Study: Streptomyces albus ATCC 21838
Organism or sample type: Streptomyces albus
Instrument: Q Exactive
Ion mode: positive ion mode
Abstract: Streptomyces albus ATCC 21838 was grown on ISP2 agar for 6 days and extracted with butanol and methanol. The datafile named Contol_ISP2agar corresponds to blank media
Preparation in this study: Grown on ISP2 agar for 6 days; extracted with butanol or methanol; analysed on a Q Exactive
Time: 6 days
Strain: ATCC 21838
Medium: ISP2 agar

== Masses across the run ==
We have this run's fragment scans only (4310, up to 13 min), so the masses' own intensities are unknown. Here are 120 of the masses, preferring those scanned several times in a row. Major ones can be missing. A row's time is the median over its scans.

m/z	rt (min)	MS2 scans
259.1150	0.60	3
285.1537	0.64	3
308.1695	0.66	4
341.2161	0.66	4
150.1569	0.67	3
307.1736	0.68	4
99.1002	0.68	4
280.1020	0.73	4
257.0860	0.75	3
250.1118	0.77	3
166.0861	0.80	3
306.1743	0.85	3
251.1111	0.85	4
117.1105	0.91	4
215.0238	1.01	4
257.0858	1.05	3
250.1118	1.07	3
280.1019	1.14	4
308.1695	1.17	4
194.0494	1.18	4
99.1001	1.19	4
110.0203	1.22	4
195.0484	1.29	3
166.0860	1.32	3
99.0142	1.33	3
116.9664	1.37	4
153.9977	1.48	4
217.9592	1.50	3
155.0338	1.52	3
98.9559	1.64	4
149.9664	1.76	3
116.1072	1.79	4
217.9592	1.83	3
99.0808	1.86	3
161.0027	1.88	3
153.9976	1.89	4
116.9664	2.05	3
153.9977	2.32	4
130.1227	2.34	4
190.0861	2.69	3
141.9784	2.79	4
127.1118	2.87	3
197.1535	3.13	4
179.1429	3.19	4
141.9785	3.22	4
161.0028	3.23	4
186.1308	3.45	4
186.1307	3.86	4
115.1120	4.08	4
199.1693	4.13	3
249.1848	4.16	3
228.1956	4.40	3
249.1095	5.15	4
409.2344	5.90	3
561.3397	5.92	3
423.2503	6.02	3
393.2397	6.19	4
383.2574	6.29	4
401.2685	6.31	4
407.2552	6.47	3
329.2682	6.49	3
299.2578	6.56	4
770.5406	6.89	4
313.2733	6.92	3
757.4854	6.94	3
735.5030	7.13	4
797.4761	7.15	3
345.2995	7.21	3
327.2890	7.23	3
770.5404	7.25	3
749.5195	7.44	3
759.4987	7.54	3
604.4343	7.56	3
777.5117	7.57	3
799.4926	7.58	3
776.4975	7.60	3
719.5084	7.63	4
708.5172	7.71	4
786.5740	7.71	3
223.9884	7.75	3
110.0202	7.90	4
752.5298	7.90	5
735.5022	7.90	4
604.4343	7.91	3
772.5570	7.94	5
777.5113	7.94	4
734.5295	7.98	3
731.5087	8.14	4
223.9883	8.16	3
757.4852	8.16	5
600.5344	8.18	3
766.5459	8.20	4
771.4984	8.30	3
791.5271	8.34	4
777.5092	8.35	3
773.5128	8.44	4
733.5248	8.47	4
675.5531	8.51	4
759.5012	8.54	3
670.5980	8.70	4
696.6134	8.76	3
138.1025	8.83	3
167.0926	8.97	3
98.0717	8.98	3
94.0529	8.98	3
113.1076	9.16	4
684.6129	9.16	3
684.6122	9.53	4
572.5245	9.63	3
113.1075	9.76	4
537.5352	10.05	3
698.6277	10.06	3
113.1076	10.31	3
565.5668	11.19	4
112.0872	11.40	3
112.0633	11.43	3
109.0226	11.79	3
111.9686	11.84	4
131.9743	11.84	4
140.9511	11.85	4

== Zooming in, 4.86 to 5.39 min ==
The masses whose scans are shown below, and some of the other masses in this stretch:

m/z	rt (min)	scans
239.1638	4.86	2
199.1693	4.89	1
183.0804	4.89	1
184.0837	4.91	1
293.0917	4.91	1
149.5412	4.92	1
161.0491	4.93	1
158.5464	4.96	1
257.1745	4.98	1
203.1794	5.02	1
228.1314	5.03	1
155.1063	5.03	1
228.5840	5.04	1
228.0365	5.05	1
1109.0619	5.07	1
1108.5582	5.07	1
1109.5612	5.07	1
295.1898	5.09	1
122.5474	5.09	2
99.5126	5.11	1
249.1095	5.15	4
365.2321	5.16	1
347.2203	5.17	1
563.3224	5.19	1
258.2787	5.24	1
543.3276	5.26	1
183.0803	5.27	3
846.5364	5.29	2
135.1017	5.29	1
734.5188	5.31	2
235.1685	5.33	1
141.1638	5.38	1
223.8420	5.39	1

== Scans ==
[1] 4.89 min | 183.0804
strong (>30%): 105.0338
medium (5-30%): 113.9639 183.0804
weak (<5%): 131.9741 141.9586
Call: C13H10O, seen as [M+H]+; assigned to Benzophenone, O=C(c1ccccc1)c1ccccc1. Confidence 0.94.
Peak formulas, by exact mass:
- m/z 105.0338 C7H5O+ benzoyl
- m/z 183.0804 C13H11O+ (precursor)
Ranked candidates for C13H10O [M+H]+:
- Benzophenone, O=C(c1ccccc1)c1ccccc1 (0.94)
- none of these (0.06)

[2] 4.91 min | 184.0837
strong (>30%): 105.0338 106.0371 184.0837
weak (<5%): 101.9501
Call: The ion is C13H11O+. What was isolated is the M+1 isotope of that ion.

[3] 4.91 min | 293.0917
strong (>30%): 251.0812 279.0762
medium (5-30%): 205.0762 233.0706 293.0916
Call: Likely formula C17H12N2O3 ([M+H]+, ion C17H13N2O3+). Confidence 0.99.
Peak formulas, by exact mass:
- m/z 205.0762 C14H9N2+ (C3H4O3 lost)
- m/z 233.0706 C15H9N2O+ (C2H4O2 lost)
- m/z 251.0812 C15H11N2O2+ (C2H2O lost)
- m/z 279.0762 C16H11N2O3+ (CH2 lost)
- m/z 293.0916 C17H13N2O3+ (precursor)
Ranked candidates for C17H12N2O3 [M+H]+:
- methyl 1-(furan-3-yl)-9H-pyrido[3,4-b]indole-3-carboxylate, COC(=O)c1cc2c([nH]c3ccccc32)c(-c2ccoc2)n1 (0.38)
- methyl 1-(furan-2-yl)-9H-pyrido[3,4-b]indole-3-carboxylate, COC(=O)c1cc2c([nH]c3ccccc32)c(-c2ccco2)n1 (0.21)
- none of these (0.41)

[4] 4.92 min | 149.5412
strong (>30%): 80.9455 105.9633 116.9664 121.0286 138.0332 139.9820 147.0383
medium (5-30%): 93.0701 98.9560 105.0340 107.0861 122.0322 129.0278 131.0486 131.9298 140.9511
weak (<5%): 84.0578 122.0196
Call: No annotation.

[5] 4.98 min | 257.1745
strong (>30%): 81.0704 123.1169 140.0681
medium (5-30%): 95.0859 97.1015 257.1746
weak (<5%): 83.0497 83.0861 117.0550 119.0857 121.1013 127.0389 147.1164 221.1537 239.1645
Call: Likely formula C14H24O4 ([M+H]+, ion C14H25O4+). Confidence 0.71.
Peak formulas, by exact mass:
- m/z 81.0704 C6H9+ (C8H16O4 lost)
- m/z 95.0859 C7H11+ (C7H14O4 lost)
- m/z 97.1015 C7H13+ (C7H12O4 lost)
- m/z 123.1169 C9H15+ (C5H10O4 lost)
- m/z 239.1645 C14H23O3+ (H2O lost)
- m/z 257.1746 C14H25O4+ (precursor)

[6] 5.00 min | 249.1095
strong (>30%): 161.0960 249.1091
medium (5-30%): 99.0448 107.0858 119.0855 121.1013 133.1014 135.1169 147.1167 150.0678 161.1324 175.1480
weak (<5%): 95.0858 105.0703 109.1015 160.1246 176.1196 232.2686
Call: Best ion formula, uncertain: C12H18NaO4+. This scan alone may not settle the call. Confidence 0.69.
Peak formulas, by exact mass:
- m/z 95.0858 C7H11+ (C5H7NaO4 lost)
- m/z 99.0448 C5H7O2+ (C7H11NaO2 lost)
- m/z 107.0858 C8H11+ (C4H7NaO4 lost)
- m/z 109.1015 C8H13+ (C4H5NaO4 lost)
- m/z 119.0855 C9H11+ (C3H7NaO4 lost)
- m/z 121.1013 C9H13+ (C3H5NaO4 lost)
- m/z 133.1014 C10H13+ (C2H5NaO4 lost)
- m/z 135.1169 C10H15+ (C2H3NaO4 lost)
- m/z 147.1167 C11H15+ (CH3NaO4 lost)
- m/z 150.0678 C9H10O2+•
- m/z 161.0960 C11H13O+
- m/z 249.1091 C12H18NaO4+ (precursor)

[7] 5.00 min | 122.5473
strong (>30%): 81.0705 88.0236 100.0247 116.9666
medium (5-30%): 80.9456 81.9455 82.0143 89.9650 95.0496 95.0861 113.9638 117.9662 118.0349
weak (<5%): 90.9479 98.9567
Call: Unassigned.

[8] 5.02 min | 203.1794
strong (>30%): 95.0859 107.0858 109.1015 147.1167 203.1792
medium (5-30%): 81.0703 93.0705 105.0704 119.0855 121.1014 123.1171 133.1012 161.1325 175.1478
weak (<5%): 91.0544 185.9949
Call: The ion is C15H23+. Confidence 1.00.
Peak formulas, by exact mass:
- m/z 81.0703 C6H9+ (C9H14 lost)
- m/z 91.0544 C7H7+ (C8H16 lost)
- m/z 93.0705 C7H9+ (C8H14 lost)
- m/z 95.0859 C7H11+ (C8H12 lost)
- m/z 105.0704 C8H9+ (C7H14 lost)
- m/z 107.0858 C8H11+ (C7H12 lost)
- m/z 109.1015 C8H13+ (C7H10 lost)
- m/z 119.0855 C9H11+ (C6H12 lost)
- m/z 121.1014 C9H13+ (C6H10 lost)
- m/z 123.1171 C9H15+ (C6H8 lost)
- m/z 133.1012 C10H13+ (C5H10 lost)
- m/z 147.1167 C11H15+ (C4H8 lost)
- m/z 161.1325 C12H17+ (C3H6 lost)
- m/z 175.1478 C13H19+ (C2H4 lost)
- m/z 203.1792 C15H23+ (precursor)

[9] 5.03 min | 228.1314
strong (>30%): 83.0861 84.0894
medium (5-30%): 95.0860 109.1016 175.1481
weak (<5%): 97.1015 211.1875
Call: Unassigned.

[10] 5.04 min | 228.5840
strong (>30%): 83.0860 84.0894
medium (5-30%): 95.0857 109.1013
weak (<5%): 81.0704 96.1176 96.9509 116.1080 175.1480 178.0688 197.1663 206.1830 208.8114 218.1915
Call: Unassigned.

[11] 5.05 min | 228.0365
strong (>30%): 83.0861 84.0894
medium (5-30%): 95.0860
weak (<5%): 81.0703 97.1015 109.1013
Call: No confident match or formula.

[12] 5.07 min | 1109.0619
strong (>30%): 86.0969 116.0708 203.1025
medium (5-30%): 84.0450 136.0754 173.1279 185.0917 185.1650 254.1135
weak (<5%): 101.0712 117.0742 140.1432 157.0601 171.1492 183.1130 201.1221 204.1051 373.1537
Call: Low-mass fragments fit 116.0708 C5H10NO2+, 86.0969 C5H12N+, 84.0450 C4H6NO+. Possible markers: 86.0969 (leucine or isoleucine immonium).

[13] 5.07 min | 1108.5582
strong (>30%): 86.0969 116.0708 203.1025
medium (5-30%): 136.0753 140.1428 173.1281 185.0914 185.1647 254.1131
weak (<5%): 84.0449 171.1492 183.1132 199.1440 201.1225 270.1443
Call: Low-mass fragments fit 116.0708 C5H10NO2+, 86.0969 C5H12N+. Possible markers: 86.0969 (leucine or isoleucine immonium).

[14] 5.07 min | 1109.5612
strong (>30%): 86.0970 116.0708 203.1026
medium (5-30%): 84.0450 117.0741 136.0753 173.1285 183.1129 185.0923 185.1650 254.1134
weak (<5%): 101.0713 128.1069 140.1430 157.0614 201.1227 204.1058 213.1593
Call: Low-mass fragments fit 116.0708 C5H10NO2+, 86.0970 C5H12N+, 84.0450 C4H6NO+. Possible markers: 86.0970 (leucine or isoleucine immonium).

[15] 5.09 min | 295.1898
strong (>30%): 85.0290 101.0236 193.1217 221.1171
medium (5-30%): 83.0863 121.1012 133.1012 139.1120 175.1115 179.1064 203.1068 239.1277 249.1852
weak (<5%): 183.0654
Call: Likely formula C17H26O4 ([M+H]+, ion C17H27O4+). Confidence 0.86.
Peak formulas, by exact mass:
- m/z 83.0863 C6H11+
- m/z 85.0290 C4H5O2+
- m/z 101.0236 C4H5O3+ (C13H22O lost)
- m/z 121.1012 C9H13+ (C8H14O4 lost)
- m/z 133.1012 C10H13+ (C7H14O4 lost)
- m/z 139.1120 C9H15O+ (C8H12O3 lost)
- m/z 175.1115 C12H15O+ (C5H12O3 lost)
- m/z 179.1064 C11H15O2+ (C6H12O2 lost)
- m/z 183.0654 C9H11O4+ (C8H16 lost)
- m/z 221.1171 C13H17O3+ (C4H10O lost)
- m/z 239.1277 C13H19O4+ (C4H8 lost)
- m/z 249.1852 C16H25O2+ (CH2O2 lost)

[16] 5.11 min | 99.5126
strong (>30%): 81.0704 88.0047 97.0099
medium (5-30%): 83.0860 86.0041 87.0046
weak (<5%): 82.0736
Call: No annotation.

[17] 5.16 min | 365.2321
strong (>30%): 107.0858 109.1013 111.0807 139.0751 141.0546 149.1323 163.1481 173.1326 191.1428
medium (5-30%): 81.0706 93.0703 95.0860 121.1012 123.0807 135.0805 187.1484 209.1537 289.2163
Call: The ion is C21H33O5+. Confidence 0.96.
Peak formulas, by exact mass:
- m/z 81.0706 C6H9+
- m/z 93.0703 C7H9+
- m/z 95.0860 C7H11+
- m/z 107.0858 C8H11+
- m/z 109.1013 C8H13+
- m/z 111.0807 C7H11O+
- m/z 121.1012 C9H13+
- m/z 123.0807 C8H11O+
- m/z 135.0805 C9H11O+
- m/z 139.0751 C8H11O2+
- m/z 141.0546 C7H9O3+
- m/z 149.1323 C11H17+
- m/z 163.1481 C12H19+
- m/z 173.1326 C13H17+ (C8H16O5 lost)
- m/z 187.1484 C14H19+ (C7H14O5 lost)
- m/z 191.1428 C13H19O+ (C8H14O4 lost)
- m/z 209.1537 C13H21O2+ (C8H12O3 lost)
- m/z 289.2163 C19H29O2+ (C2H4O3 lost)

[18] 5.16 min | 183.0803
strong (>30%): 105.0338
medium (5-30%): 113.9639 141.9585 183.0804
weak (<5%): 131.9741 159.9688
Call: C13H10O, seen as [M+H]+; assigned to Benzophenone, O=C(c1ccccc1)c1ccccc1. Confidence 0.94.
Peak formulas, by exact mass:
- m/z 105.0338 C7H5O+ benzoyl
- m/z 183.0804 C13H11O+ (precursor)
Ranked candidates for C13H10O [M+H]+:
- Benzophenone, O=C(c1ccccc1)c1ccccc1 (0.94)
- none of these (0.06)

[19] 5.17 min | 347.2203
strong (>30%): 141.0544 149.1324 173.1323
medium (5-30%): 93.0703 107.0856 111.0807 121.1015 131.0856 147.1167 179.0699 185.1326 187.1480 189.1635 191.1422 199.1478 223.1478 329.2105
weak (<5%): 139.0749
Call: Best ion formula, uncertain: C21H31O4+. Confidence 0.69.
Peak formulas, by exact mass:
- m/z 93.0703 C7H9+
- m/z 107.0856 C8H11+
- m/z 111.0807 C7H11O+
- m/z 121.1015 C9H13+
- m/z 131.0856 C10H11+
- m/z 141.0544 C7H9O3+
- m/z 147.1167 C11H15+
- m/z 149.1324 C11H17+ (C10H14O4 lost)
- m/z 173.1323 C13H17+ (C8H14O4 lost)
- m/z 179.0699 C10H11O3+ (C11H20O lost)
- m/z 185.1326 C14H17+ (C7H14O4 lost)
- m/z 187.1480 C14H19+ (C7H12O4 lost)
- m/z 189.1635 C14H21+ (C7H10O4 lost)
- m/z 199.1478 C15H19+ (C6H12O4 lost)
- m/z 329.2105 C21H29O3+ (H2O lost)

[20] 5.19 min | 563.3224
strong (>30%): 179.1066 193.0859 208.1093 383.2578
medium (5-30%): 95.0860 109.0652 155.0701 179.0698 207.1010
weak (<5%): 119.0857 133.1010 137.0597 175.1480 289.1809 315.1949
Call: Low-mass fragments fit 109.0652 C7H9O+, 95.0860 C7H11+. Ranked ion formulas (unconfirmed): C31H47O9+, score 0.47.

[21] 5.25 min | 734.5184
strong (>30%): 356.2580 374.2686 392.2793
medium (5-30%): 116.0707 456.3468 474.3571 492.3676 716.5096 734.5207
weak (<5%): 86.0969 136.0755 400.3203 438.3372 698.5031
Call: Precursor loses H2O to 716.5096. Ranked ion formulas (unconfirmed): C42H72NO9+, score 0.86; C40H73NNaO9+, score 0.12. If right, neutral C42H71NO9, [M+H]+. Under C42H72NO9+: fragment formulas: 716.5096 C42H70NO8+, 698.5031 C42H68NO7+, 492.3676 C29H50NO5+, 474.3571 C29H48NO4+, 456.3468 C29H46NO3+, 392.2793 C23H38NO4+, 374.2686 C23H36NO3+, 356.2580 C23H34NO2+, 116.0707 C5H10NO2+, 86.0969 C5H12N+.

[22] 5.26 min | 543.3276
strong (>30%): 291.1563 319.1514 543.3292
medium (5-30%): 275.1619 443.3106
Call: Ranked ion formulas (unconfirmed): C27H47N2O9+, score 0.53. Under C27H47N2O9+: fragments: 443.3106 C23H43N2O6+, 319.1514 C13H23N2O7+, 291.1563 C12H23N2O6+, 275.1619 C12H23N2O5+.

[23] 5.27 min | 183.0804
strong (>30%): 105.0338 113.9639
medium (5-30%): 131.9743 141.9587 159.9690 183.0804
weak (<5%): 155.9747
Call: C13H10O, seen as [M+H]+; assigned to Benzophenone, O=C(c1ccccc1)c1ccccc1. Confidence 0.94.
Peak formulas, by exact mass:
- m/z 105.0338 C7H5O+ benzoyl
- m/z 183.0804 C13H11O+ (precursor)
Ranked candidates for C13H10O [M+H]+:
- Benzophenone, O=C(c1ccccc1)c1ccccc1 (0.94)
- none of these (0.06)

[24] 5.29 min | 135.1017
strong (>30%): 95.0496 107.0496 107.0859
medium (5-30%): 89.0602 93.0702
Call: Best ion formula, uncertain: C6H15O3+. The call may need more than this one scan.

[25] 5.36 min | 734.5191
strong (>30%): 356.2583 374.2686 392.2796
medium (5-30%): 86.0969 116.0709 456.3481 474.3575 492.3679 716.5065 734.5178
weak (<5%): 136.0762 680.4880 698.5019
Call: Level 4: C42H71NO9 | [M+H]+.
Peak formulas, by exact mass:
- m/z 86.0969 C5H12N+
- m/z 116.0709 C5H10NO2+
- m/z 356.2583 C23H34NO2+
- m/z 374.2686 C23H36NO3+
- m/z 392.2796 C23H38NO4+
- m/z 456.3481 C29H46NO3+
- m/z 474.3575 C29H48NO4+
- m/z 492.3679 C29H50NO5+
- m/z 734.5178 C42H72NO9+ (precursor)

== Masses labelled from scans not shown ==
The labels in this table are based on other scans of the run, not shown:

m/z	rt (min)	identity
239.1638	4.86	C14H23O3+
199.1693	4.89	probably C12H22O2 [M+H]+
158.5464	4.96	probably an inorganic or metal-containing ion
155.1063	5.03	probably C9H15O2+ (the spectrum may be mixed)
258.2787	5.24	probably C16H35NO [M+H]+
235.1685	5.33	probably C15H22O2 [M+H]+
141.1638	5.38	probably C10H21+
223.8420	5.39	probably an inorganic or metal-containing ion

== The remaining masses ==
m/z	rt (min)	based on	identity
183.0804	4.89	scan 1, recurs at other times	Benzophenone, C13H10O [M+H]+, usually a lab contaminant (perhaps background, or a peak's tail)
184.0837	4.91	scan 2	perhaps an isotope peak of C13H11O+
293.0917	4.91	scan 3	probably C17H12N2O3 [M+H]+
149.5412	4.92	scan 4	no label
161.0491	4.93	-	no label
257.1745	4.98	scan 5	probably C14H24O4 [M+H]+
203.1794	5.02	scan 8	C15H23+
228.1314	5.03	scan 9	no label
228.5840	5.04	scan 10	no label
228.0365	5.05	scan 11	no label
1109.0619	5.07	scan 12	no label
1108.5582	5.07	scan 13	no label
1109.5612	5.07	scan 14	no label
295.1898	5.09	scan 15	probably C17H26O4 [M+H]+
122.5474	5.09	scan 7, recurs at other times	no label (perhaps background, or a peak's tail)
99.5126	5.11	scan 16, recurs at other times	no label (perhaps background, or a peak's tail)
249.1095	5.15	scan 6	tentatively C12H18NaO4+
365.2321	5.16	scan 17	C21H33O5+
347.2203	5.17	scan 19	tentatively C21H31O4+
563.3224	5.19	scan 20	no label
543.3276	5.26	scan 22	no label
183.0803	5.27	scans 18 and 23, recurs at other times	Benzophenone, C13H10O [M+H]+, usually a lab contaminant (perhaps background, or a peak's tail)
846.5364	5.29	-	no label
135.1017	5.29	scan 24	tentatively C6H15O3+
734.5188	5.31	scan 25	probably C42H71NO9 [M+H]+